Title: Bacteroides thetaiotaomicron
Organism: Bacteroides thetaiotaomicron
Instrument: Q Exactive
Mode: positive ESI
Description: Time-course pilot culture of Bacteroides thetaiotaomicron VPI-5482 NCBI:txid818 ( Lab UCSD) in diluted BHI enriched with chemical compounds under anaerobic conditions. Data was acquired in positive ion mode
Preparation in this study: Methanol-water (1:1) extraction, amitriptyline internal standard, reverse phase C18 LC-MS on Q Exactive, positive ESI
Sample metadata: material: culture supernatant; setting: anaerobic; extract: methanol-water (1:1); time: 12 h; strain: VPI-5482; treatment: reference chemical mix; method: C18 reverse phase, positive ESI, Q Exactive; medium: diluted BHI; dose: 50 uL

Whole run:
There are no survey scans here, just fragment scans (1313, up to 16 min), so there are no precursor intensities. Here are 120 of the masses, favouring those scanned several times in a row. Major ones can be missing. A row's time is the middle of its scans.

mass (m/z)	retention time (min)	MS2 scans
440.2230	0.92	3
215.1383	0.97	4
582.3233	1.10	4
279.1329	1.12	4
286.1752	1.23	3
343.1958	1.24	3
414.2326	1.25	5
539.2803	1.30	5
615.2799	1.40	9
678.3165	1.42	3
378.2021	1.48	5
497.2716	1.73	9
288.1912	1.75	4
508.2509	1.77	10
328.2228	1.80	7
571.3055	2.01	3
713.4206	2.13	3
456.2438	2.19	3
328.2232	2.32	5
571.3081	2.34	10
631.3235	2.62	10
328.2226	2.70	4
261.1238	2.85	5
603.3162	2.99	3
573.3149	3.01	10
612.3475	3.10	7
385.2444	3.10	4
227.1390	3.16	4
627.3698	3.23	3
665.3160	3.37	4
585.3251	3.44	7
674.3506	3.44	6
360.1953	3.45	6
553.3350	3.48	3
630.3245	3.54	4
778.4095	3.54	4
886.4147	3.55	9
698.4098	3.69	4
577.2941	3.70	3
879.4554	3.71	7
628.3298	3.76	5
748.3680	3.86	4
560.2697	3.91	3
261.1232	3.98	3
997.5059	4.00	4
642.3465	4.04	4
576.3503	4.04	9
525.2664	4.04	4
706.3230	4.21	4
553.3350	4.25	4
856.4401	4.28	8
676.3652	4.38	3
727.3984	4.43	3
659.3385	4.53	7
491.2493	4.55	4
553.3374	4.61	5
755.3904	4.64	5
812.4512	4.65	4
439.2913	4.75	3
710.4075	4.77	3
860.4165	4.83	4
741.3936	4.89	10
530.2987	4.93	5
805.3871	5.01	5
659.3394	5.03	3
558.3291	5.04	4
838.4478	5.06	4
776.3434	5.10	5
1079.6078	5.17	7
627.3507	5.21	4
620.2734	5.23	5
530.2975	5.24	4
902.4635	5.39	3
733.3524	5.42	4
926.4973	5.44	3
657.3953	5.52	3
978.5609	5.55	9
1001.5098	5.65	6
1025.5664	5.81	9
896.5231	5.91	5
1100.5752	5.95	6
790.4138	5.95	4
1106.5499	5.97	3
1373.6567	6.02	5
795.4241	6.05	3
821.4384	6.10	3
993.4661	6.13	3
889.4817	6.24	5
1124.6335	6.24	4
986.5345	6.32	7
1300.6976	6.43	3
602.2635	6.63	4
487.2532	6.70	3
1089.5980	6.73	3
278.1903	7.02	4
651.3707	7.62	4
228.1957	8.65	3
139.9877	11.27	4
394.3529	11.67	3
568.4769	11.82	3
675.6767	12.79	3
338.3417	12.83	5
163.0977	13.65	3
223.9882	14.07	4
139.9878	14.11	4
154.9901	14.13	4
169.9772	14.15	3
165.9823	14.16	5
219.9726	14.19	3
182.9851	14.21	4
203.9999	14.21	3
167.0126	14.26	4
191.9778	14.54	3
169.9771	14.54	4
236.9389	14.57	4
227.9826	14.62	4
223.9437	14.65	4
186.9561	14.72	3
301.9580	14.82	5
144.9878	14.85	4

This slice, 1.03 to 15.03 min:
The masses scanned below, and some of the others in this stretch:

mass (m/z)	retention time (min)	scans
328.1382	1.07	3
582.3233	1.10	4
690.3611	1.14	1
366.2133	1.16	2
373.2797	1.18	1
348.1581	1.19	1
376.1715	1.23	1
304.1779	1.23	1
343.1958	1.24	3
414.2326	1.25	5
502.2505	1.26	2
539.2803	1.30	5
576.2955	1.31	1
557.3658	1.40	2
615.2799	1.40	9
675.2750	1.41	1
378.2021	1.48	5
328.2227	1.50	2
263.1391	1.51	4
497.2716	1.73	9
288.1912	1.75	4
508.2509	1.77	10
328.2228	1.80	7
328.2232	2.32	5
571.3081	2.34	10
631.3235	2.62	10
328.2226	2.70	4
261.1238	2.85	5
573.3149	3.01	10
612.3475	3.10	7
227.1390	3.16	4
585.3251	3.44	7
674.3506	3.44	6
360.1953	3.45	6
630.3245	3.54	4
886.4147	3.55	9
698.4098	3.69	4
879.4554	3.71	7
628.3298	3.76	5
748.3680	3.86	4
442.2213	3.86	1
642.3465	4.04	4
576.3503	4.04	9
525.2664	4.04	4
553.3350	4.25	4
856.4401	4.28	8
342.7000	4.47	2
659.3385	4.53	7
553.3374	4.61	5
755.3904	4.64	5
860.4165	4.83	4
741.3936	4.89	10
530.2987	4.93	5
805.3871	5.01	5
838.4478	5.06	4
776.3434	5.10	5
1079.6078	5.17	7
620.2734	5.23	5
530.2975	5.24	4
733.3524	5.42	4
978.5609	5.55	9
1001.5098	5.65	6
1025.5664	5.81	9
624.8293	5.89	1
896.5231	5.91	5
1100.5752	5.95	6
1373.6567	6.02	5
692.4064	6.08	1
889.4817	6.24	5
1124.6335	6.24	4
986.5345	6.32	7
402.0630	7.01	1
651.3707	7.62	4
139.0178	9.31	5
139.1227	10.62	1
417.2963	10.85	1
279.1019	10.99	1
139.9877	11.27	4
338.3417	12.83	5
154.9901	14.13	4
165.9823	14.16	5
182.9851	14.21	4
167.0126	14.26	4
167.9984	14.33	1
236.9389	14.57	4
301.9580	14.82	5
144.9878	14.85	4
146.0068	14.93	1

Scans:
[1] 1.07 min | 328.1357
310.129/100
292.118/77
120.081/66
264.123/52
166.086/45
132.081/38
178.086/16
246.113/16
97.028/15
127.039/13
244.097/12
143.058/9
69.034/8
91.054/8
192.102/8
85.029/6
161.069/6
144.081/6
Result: C15H22NO7+; most likely C15H21NO7 as [M+H]+. No structure assigned.
Peaks:
69.034 = C4H5O+
85.029 = C4H5O2+
91.054 = C7H7+
97.028 = C5H5O2+
120.081 = C8H10N+
127.039 = C6H7O3+
132.081 = C9H10N+
144.081 = C10H10N+
166.086 = C9H12NO2+
178.086 = C10H12NO2+
192.102 = C11H14NO2+
244.097 = C14H14NO3+
246.113 = C14H16NO3+
264.123 = C14H18NO4+ (loss of CH2O2 + H2O)
292.118 = C15H18NO5+ (loss of 2 H2O)
310.129 = C15H20NO6+ (loss of H2O)

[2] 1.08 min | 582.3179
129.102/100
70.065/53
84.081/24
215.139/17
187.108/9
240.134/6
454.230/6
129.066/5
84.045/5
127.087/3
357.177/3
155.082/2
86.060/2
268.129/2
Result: Small ions: 84.081 C5H10N+, 84.045 C4H6NO+, 70.065 C4H8N+. No formula scored well. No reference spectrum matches.

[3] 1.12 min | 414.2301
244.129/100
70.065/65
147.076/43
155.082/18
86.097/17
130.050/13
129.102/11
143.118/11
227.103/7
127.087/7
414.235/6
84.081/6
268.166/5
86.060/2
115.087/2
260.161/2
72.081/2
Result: Small ions: 130.050 C5H8NO3+, 86.097 C5H12N+, 84.081 C5H10N+, 70.065 C4H8N+. No formula scored well. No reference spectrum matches.

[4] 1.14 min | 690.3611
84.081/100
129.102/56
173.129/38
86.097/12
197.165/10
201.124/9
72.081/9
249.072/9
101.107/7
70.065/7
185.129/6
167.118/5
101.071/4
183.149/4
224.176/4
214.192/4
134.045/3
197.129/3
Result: Ion formula probably C29H52N7O12+.
Peaks:
70.065 = C4H8N+
72.081 = C4H10N+
84.081 = C5H10N+
86.097 = C5H12N+
101.071 = C4H9N2O+
101.107 = C5H13N2+
129.102 = C6H13N2O+
167.118 = C9H15N2O+
173.129 = C8H17N2O2+
183.149 = C10H19N2O+
185.129 = C9H17N2O2+
197.165 = C11H21N2O+
201.124 = C9H17N2O3+
214.192 = C11H24N3O+
224.176 = C12H22N3O+

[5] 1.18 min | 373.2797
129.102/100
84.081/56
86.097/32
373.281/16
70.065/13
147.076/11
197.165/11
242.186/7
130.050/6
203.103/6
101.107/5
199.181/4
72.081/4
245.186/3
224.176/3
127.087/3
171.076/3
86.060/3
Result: [M+H]+ of C18H36N4O4; a weak lead is Lys-Ile-Leu, CCC(C)C(NC(=O)C(N)CCCCN)C(=O)NC(CC(C)C)C(=O)O or something close to it. Likely class: Polypeptides.
Peaks:
70.065 = C4H8N+
84.081 = C5H10N+
86.097 = C5H12N+
101.107 = C5H13N2+
129.102 = C6H13N2O+
130.050 = C5H8NO3+
147.076 = C5H11N2O3+
197.165 = C11H21N2O+
199.181 = C11H23N2O+
203.103 = C8H15N2O4+
242.186 = C12H24N3O2+
373.281 = C18H37N4O4+ precursor

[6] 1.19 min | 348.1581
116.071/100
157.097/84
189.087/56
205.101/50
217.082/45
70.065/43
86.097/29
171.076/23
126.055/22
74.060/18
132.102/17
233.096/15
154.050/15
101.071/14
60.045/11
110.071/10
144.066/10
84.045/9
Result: C14H26N3O5S+; most likely C14H25N3O5S as [M+H]+. No structure assigned. Likely class: Carboxylic acids and derivatives. A better scan would help confirm this.
Peaks:
60.045 = C2H6NO+
70.065 = C4H8N+
74.060 = C3H8NO+
84.045 = C4H6NO+
86.097 = C5H12N+
101.071 = C4H9N2O+
110.071 = C5H8N3+
116.071 = C5H10NO2+
126.055 = C6H8NO2+
132.102 = C6H14NO2+
144.066 = C6H10NO3+
154.050 = C7H8NO3+
157.097 = C7H13N2O2+
171.076 = C7H11N2O3+
189.087 = C7H13N2O4+
205.101 = C8H17N2O2S+
217.082 = C8H13N2O5+
233.096 = C9H17N2O3S+
Chance of each structure for C14H25N3O5S [M+H]+:
Thr-Met-Pro, CSCCC(NC(=O)C(N)C(C)O)C(=O)N1CCCC1C(=O)O (0.43)
something else (0.57)

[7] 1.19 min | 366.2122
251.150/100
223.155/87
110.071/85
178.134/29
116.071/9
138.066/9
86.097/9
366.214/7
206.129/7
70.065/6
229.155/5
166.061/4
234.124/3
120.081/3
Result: [M+H]+ of C17H27N5O4; a weak lead is CC(C)CC(N)C(=O)NC(Cc1cnc[nH]1)C(=O)N1CCCC1C(=O)O or something close to it.
Peaks:
70.065 = C4H8N+
86.097 = C5H12N+
110.071 = C5H8N3+
116.071 = C5H10NO2+
138.066 = C6H8N3O+
178.134 = C10H16N3+
206.129 = C11H16N3O+
223.155 = C11H19N4O+
229.155 = C11H21N2O3+
251.150 = C12H19N4O2+
366.214 = C17H28N5O4+ precursor
Chance of each structure for C17H27N5O4 [M+H]+:
CC(C)CC(N)C(=O)NC(Cc1cnc[nH]1)C(=O)N1CCCC1C(=O)O (0.39)
CCC(C)C(N)C(=O)NC(Cc1cnc[nH]1)C(=O)N1CCCC1C(=O)O (0.17)
something else (0.44)

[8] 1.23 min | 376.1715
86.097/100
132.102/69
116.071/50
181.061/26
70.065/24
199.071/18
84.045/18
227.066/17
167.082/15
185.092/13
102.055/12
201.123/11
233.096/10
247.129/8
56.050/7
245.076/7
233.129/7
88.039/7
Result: [M+H]+ of C15H25N3O8; a weak lead is Glu-Asp-Ile, CCC(C)C(NC(=O)C(CC(=O)O)NC(=O)C(N)CCC(=O)O)C(=O)O or something close to it. Likely class: Polypeptides.
Peaks:
56.050 = C3H6N+
70.065 = C4H8N+
84.045 = C4H6NO+
86.097 = C5H12N+
88.039 = C3H6NO2+
102.055 = C4H8NO2+
116.071 = C5H10NO2+
132.102 = C6H14NO2+
167.082 = C8H11N2O2+
181.061 = C8H9N2O3+
185.092 = C8H13N2O3+
199.071 = C8H11N2O4+
201.123 = C9H17N2O3+
227.066 = C9H11N2O5+
233.129 = C13H17N2O2+
245.076 = C9H13N2O6+
247.129 = C10H19N2O5+
Chance of each structure for C15H25N3O8 [M+H]+:
Glu-Asp-Ile, CCC(C)C(NC(=O)C(CC(=O)O)NC(=O)C(N)CCC(=O)O)C(=O)O (0.27)
Glu-Asp-Leu, CC(C)CC(NC(=O)C(CC(=O)O)NC(=O)C(N)CCC(=O)O)C(=O)O (0.08)
something else (0.65)

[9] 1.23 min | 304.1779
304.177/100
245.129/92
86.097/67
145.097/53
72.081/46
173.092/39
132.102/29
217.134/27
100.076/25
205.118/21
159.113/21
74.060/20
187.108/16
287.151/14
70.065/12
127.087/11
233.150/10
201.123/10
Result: Ion formula probably C15H22N5O2+.
Peaks:
70.065 = C4H8N+
72.081 = C4H10N+
74.060 = C3H8NO+
86.097 = C5H12N+
100.076 = C5H10NO+
127.087 = C6H11N2O+
132.102 = C6H14NO2+
145.097 = C6H13N2O2+
159.113 = C7H15N2O2+
217.134 = C13H17N2O+ (loss of C2H5N3O)
245.129 = C14H17N2O2+ (loss of CH5N3)
287.151 = C15H19N4O2+ (loss of NH3)
304.177 = C15H22N5O2+ precursor
Chance of each structure for C15H21N5O2 [M+H]+:
N=C(N)NCCCC1NC(=O)C(Cc2ccccc2)NC1=O (0.17)
something else (0.83)

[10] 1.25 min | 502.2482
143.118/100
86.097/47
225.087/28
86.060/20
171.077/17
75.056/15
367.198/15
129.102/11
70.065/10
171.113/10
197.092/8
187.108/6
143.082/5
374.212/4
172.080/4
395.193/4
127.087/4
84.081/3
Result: Ion formula probably C21H36N5O9+.
Peaks:
70.065 = C4H8N+
75.056 = C2H7N2O+
86.060 = C4H8NO+
86.097 = C5H12N+
129.102 = C6H13N2O+
143.082 = C6H11N2O2+
143.118 = C7H15N2O+
171.077 = C7H11N2O3+
171.113 = C8H15N2O2+
187.108 = C8H15N2O3+
197.092 = C9H13N2O3+
225.087 = C10H13N2O4+

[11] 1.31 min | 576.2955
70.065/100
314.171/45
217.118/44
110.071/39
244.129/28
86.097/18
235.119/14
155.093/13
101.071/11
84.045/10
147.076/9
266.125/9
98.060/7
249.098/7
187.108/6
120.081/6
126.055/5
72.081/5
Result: Small ions: 120.081 C8H10N+, 101.071 C4H9N2O+, 86.097 C5H12N+, 84.045 C4H6NO+, 70.065 C4H8N+. No formula scored well. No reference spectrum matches.

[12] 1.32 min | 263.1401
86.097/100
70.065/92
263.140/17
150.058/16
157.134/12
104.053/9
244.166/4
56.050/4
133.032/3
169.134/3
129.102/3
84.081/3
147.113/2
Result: C11H23N2O3S+; most likely C11H22N2O3S as [M+H]+. No structure assigned. Likely class: Carboxylic acids and derivatives.
Peaks:
56.050 = C3H6N+
70.065 = C4H8N+
86.097 = C5H12N+
104.053 = C4H10NS+
150.058 = C5H12NO2S+
157.134 = C8H17N2O+
263.140 = C11H23N2O3S+ precursor
Chance of each structure for C11H22N2O3S [M+H]+:
Leu-met, CSCCC(NC(=O)C(N)CC(C)C)C(=O)O (0.17)
H-Ile-Met-OH, CCC(C)C(N)C(=O)NC(CCSC)C(=O)O (0.07)
something else (0.76)

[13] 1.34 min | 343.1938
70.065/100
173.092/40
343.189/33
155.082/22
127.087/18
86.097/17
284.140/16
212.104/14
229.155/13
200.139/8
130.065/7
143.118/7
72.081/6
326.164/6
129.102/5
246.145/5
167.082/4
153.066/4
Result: Small ions: 130.065 C9H8N+, 86.097 C5H12N+, 72.081 C4H10N+, 70.065 C4H8N+. No formula scored well. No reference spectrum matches.

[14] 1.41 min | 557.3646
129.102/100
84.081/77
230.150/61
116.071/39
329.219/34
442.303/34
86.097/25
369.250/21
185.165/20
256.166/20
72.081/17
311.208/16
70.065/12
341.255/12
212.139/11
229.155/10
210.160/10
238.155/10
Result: [M+H]+ of C26H48N6O7; a weak lead is CCC(C)C(NC(=O)C(NC(=O)C(CCCCN)NC(=O)C(N)C(C)O)C(C)C)C(=O)N1CCCC1C(=O)O or something close to it.
Peaks:
70.065 = C4H8N+
72.081 = C4H10N+
84.081 = C5H10N+
86.097 = C5H12N+
116.071 = C5H10NO2+
129.102 = C6H13N2O+
185.165 = C10H21N2O+
210.160 = C11H20N3O+
212.139 = C10H18N3O2+
229.155 = C11H21N2O3+
230.150 = C10H20N3O3+
238.155 = C12H20N3O2+
256.166 = C12H22N3O3+
329.219 = C15H29N4O4+
341.255 = C17H33N4O3+
369.250 = C18H33N4O4+
442.303 = C21H40N5O5+
Chance of each structure for C26H48N6O7 [M+H]+:
CCC(C)C(NC(=O)C(NC(=O)C(CCCCN)NC(=O)C(N)C(C)O)C(C)C)C(=O)N1CCCC1C(=O)O (0.14)
something else (0.86)

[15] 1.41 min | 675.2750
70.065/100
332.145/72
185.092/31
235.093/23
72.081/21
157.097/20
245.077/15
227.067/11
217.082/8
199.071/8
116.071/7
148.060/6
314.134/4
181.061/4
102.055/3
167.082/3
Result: Small ions: 116.071 C5H10NO2+, 72.081 C4H10N+, 70.065 C4H8N+. No formula scored well. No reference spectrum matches.

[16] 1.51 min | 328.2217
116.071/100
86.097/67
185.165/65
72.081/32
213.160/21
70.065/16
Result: C16H30N3O4+; most likely C16H29N3O4 as [M+H]+. No structure assigned. Likely class: Carboxylic acids and derivatives.
Peaks:
70.065 = C4H8N+
72.081 = C4H10N+
86.097 = C5H12N+
116.071 = C5H10NO2+
185.165 = C10H21N2O+
213.160 = C11H21N2O2+
Chance of each structure for C16H29N3O4 [M+H]+:
Ile-Val-Pro, CCC(C)C(N)C(=O)NC(C(=O)N1CCCC1C(=O)O)C(C)C (0.10)
Val-Ile-Pro, CCC(C)C(NC(=O)C(N)C(C)C)C(=O)N1CCCC1C(=O)O (0.08)
Leu-Val-Pro, CC(C)CC(N)C(=O)NC(C(=O)N1CCCC1C(=O)O)C(C)C (0.06)
Val-Leu-Pro, CC(C)CC(NC(=O)C(N)C(C)C)C(=O)N1CCCC1C(=O)O (0.04)
something else (0.72)

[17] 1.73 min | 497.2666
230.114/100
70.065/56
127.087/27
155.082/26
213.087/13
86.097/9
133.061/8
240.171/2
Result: Small ions: 86.097 C5H12N+, 70.065 C4H8N+. No formula scored well. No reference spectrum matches.

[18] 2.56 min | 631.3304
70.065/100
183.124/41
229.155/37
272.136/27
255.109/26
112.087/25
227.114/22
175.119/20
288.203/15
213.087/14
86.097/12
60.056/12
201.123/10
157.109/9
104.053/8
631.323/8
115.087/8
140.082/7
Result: Small ions: 115.087 C5H11N2O+, 86.097 C5H12N+, 70.065 C4H8N+. No formula scored well. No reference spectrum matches.

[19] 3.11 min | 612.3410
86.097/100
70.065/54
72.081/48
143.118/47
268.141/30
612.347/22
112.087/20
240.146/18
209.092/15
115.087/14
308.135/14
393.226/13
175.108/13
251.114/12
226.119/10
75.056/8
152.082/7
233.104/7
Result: Small ions: 115.087 C5H11N2O+, 86.097 C5H12N+, 75.056 C2H7N2O+, 72.081 C4H10N+, 70.065 C4H8N+. No formula scored well. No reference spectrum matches.

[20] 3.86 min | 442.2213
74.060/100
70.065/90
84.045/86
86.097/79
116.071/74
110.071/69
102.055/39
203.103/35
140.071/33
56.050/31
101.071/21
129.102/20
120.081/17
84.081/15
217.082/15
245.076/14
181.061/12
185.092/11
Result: Small ions: 120.081 C8H10N+, 116.071 C5H10NO2+, 102.055 C4H8NO2+, 101.071 C4H9N2O+, 86.097 C5H12N+, 84.081 C5H10N+, 84.045 C4H6NO+, 74.060 C3H8NO+, 70.065 C4H8N+, 56.050 C3H6N+. No formula scored well. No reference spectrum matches.

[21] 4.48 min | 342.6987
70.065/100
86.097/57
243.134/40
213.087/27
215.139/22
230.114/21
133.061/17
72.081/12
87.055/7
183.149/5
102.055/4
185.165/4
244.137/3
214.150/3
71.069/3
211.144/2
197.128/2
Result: Small ions: 87.055 C3H7N2O+, 86.097 C5H12N+, 72.081 C4H10N+, 70.065 C4H8N+. No formula scored well. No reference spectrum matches.

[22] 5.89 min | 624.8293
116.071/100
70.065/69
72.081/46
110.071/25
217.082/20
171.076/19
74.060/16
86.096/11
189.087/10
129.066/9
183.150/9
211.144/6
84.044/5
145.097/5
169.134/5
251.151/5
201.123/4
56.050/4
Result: Small ions: 116.071 C5H10NO2+, 86.096 C5H12N+, 84.044 C4H6NO+, 74.060 C3H8NO+, 72.081 C4H10N+, 70.065 C4H8N+. No formula scored well. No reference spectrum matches.

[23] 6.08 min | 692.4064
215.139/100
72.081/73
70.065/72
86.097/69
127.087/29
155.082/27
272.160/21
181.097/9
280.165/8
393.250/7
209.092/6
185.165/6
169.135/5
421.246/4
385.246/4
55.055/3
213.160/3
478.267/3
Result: Small ions: 86.097 C5H12N+, 72.081 C4H10N+, 70.065 C4H8N+. No formula scored well. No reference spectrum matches.

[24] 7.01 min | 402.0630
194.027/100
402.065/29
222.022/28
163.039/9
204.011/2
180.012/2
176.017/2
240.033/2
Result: C19H16NO7S+; most likely C19H15NO7S as [M+H]+. No structure assigned.
Peaks:
163.039 = C9H7O3+
194.027 = C9H8NO2S+
222.022 = C10H8NO3S+
402.065 = C19H16NO7S+ precursor

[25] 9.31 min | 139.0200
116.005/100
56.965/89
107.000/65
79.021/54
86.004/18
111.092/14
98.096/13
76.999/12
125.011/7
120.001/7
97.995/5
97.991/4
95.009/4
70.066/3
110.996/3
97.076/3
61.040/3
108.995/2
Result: No formula scored well. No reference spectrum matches.

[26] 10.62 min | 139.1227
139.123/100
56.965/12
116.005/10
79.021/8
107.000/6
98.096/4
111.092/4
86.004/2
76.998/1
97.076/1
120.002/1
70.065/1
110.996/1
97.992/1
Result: Ion formula probably C8H15N2+. The call may need more than this one scan.

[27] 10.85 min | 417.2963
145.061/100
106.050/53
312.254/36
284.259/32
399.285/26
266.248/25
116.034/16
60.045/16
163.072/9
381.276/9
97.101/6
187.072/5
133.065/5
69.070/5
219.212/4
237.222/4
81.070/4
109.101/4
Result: C21H41N2O6+; most likely C21H40N2O6 as [M+H]+. No structure assigned. Likely class: Carboxylic acids and derivatives. A better scan would help confirm this.
Peaks:
60.045 = C2H6NO+
69.070 = C5H9+
97.101 = C7H13+
106.050 = C3H8NO3+
116.034 = C4H6NO3+
133.065 = C9H9O+
145.061 = C5H9N2O3+
163.072 = C5H11N2O4+
187.072 = C7H11N2O4+
219.212 = C16H27+
237.222 = C16H29O+
266.248 = C17H32NO+
284.259 = C17H34NO2+
312.254 = C18H34NO3+
381.276 = C21H37N2O4+ (loss of 2 H2O)
399.285 = C21H39N2O5+ (loss of H2O)
Chance of each structure for C21H40N2O6 [M+H]+:
CCCCCCCCCCCCCC(O)CC(=O)NCC(=O)NC(CO)C(=O)O (in silico) (0.13)
CC(C)CCCCCCCCCCC(O)CC(=O)NCC(=O)NC(CO)C(=O)O (in silico) (0.05)
something else (0.82)

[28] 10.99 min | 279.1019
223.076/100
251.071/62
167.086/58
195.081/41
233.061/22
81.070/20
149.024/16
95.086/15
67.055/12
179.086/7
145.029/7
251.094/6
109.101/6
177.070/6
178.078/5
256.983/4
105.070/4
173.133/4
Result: C18H15O3+; most likely C18H14O3 as [M+H]+. No structure assigned.
Peaks:
67.055 = C5H7+
81.070 = C6H9+
105.070 = C8H9+
145.029 = C9H5O2+
149.024 = C8H5O3+
167.086 = C13H11+
177.070 = C14H9+
179.086 = C14H11+
195.081 = C14H11O+ (loss of C4H4O2)
223.076 = C15H11O2+ (loss of C3H4O)
233.061 = C16H9O2+ (loss of C2H6O)
251.071 = C16H11O3+ (loss of C2H4)
Chance of each structure:
2-ethoxy-3-phenylnaphthalene-1,4-dione, CCOC1=C(c2ccccc2)C(=O)c2ccccc2C1=O as [M+H]+ (0.49)
2-ethoxy-6-phenylnaphthalene-1,4-dione, CCOC1=CC(=O)c2cc(-c3ccccc3)ccc2C1=O as [M+H]+ (0.07)
ethyl 2-[3-(2-hydroxyphenyl)prop-2-enoyl]benzoate, CCOC(=O)c1ccccc1C(=O)C=Cc1ccccc1O as [M+H-H2O]+ (0.04)
CCOC1=C(c2ccccc2)C(=O)C(=O)c2ccccc21 as [M+H]+ (in silico) (0.03)
something else (0.37)

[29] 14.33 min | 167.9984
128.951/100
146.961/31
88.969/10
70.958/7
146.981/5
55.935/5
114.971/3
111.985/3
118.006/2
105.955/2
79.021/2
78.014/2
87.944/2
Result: Likely inorganic or metal-containing ion.

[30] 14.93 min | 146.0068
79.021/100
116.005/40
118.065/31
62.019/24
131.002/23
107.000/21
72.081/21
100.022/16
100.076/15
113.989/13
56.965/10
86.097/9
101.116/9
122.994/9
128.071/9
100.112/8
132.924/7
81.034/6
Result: No formula scored well. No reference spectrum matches.

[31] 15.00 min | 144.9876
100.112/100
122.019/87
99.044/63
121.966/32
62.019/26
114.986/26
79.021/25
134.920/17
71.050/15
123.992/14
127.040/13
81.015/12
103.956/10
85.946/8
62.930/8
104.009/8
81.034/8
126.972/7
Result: No formula scored well. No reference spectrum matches.

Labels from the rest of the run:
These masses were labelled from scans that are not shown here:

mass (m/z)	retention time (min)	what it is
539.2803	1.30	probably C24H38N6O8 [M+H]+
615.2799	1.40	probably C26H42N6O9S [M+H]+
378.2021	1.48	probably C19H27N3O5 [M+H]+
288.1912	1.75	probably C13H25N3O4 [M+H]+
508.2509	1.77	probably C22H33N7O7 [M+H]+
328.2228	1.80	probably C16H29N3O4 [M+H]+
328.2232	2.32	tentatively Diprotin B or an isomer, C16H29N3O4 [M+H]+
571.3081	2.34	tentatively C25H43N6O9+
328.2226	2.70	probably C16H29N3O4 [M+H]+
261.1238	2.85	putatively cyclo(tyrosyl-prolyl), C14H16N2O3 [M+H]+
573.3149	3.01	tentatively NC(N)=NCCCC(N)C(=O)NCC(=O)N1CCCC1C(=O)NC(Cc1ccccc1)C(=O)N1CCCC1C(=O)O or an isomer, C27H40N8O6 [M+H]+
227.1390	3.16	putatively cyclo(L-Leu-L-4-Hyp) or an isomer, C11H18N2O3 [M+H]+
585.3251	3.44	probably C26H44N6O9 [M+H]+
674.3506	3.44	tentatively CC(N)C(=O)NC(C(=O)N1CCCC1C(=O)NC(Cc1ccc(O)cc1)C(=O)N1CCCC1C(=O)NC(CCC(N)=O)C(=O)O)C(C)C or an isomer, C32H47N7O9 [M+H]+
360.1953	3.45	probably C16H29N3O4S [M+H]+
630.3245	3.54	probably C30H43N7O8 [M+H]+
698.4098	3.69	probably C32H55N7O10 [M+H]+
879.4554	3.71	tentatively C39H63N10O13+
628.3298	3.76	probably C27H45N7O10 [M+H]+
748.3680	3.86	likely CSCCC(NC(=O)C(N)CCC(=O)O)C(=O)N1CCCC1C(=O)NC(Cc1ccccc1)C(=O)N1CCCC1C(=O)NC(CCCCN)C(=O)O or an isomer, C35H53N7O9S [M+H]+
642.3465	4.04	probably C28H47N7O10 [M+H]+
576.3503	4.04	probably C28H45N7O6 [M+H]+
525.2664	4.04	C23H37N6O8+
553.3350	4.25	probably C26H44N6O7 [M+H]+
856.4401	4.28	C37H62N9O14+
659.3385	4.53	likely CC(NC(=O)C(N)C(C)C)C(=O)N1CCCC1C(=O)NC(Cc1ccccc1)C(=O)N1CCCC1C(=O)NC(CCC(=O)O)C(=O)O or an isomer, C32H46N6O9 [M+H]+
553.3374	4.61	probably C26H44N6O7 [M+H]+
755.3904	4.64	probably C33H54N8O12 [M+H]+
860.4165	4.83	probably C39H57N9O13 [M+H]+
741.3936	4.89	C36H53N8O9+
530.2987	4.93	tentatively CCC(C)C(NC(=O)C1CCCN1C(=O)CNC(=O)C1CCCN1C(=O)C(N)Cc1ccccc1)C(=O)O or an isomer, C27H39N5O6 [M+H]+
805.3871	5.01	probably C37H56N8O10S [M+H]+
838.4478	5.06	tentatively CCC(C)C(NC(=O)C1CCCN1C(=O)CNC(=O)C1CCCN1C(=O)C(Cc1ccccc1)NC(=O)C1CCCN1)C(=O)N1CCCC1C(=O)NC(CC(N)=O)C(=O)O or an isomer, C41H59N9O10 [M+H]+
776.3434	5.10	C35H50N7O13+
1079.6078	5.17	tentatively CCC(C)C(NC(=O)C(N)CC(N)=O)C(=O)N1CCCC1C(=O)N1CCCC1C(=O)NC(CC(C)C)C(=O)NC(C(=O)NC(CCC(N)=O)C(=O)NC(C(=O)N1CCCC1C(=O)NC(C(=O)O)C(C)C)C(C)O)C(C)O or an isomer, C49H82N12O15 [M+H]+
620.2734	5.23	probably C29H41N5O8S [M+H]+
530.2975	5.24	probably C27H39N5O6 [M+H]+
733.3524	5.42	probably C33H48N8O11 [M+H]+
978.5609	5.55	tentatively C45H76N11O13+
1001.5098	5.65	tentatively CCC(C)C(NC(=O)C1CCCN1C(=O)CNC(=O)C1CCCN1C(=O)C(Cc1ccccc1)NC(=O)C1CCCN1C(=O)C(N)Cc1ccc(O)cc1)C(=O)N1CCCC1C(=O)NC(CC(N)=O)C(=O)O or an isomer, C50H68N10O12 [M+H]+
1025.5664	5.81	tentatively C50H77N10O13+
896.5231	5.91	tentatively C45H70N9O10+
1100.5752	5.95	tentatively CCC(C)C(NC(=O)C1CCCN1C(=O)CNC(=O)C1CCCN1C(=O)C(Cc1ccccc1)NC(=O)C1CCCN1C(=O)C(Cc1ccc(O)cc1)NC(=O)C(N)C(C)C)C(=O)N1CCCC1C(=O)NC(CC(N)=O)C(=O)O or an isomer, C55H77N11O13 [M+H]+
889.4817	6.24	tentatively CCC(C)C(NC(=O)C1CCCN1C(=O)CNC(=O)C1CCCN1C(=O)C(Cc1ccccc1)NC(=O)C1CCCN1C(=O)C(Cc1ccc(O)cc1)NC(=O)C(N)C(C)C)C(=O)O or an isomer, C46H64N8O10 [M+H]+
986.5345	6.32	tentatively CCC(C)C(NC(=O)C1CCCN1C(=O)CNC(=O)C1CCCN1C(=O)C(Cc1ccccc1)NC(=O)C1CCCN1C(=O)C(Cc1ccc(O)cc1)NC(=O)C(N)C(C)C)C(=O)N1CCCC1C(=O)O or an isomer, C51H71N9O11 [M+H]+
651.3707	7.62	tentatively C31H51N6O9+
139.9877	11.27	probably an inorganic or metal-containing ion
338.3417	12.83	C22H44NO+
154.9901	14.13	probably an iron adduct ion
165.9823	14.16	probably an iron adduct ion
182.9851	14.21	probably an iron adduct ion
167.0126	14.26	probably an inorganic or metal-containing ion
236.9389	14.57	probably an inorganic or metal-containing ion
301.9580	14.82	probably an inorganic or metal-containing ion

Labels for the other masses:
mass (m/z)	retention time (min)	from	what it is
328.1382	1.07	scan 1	probably C15H21NO7 [M+H]+
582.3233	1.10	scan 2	unassigned
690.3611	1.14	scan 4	tentatively C29H52N7O12+
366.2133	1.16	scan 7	tentatively CC(C)CC(N)C(=O)NC(Cc1cnc[nH]1)C(=O)N1CCCC1C(=O)O or an isomer, C17H27N5O4 [M+H]+
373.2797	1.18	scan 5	tentatively Lys-Ile-Leu or an isomer, C18H36N4O4 [M+H]+
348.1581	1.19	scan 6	probably C14H25N3O5S [M+H]+
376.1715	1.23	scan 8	tentatively Glu-Asp-Ile or an isomer, C15H25N3O8 [M+H]+
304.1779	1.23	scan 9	tentatively C15H22N5O2+
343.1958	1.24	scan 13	unassigned
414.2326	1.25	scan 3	unassigned
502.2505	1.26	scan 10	tentatively C21H36N5O9+
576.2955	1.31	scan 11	unassigned
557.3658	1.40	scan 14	tentatively CCC(C)C(NC(=O)C(NC(=O)C(CCCCN)NC(=O)C(N)C(C)O)C(C)C)C(=O)N1CCCC1C(=O)O or an isomer, C26H48N6O7 [M+H]+
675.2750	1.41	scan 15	unassigned
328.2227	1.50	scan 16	probably C16H29N3O4 [M+H]+
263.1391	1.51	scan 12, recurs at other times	probably C11H22N2O3S [M+H]+ (perhaps background, or a peak's tail)
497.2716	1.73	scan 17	unassigned
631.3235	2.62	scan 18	unassigned
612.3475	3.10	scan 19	unassigned
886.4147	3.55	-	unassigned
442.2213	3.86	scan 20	unassigned
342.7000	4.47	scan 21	unassigned
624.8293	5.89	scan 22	unassigned
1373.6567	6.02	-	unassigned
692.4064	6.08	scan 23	unassigned
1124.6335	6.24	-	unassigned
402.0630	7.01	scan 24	probably C19H15NO7S [M+H]+
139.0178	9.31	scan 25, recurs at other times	unassigned (perhaps background, or a peak's tail)
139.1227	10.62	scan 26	tentatively C8H15N2+
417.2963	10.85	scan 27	probably C21H40N2O6 [M+H]+
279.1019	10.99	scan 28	probably C18H14O3 [M+H]+
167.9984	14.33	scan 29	probably an inorganic or metal-containing ion
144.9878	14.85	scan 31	unassigned
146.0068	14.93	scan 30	unassigned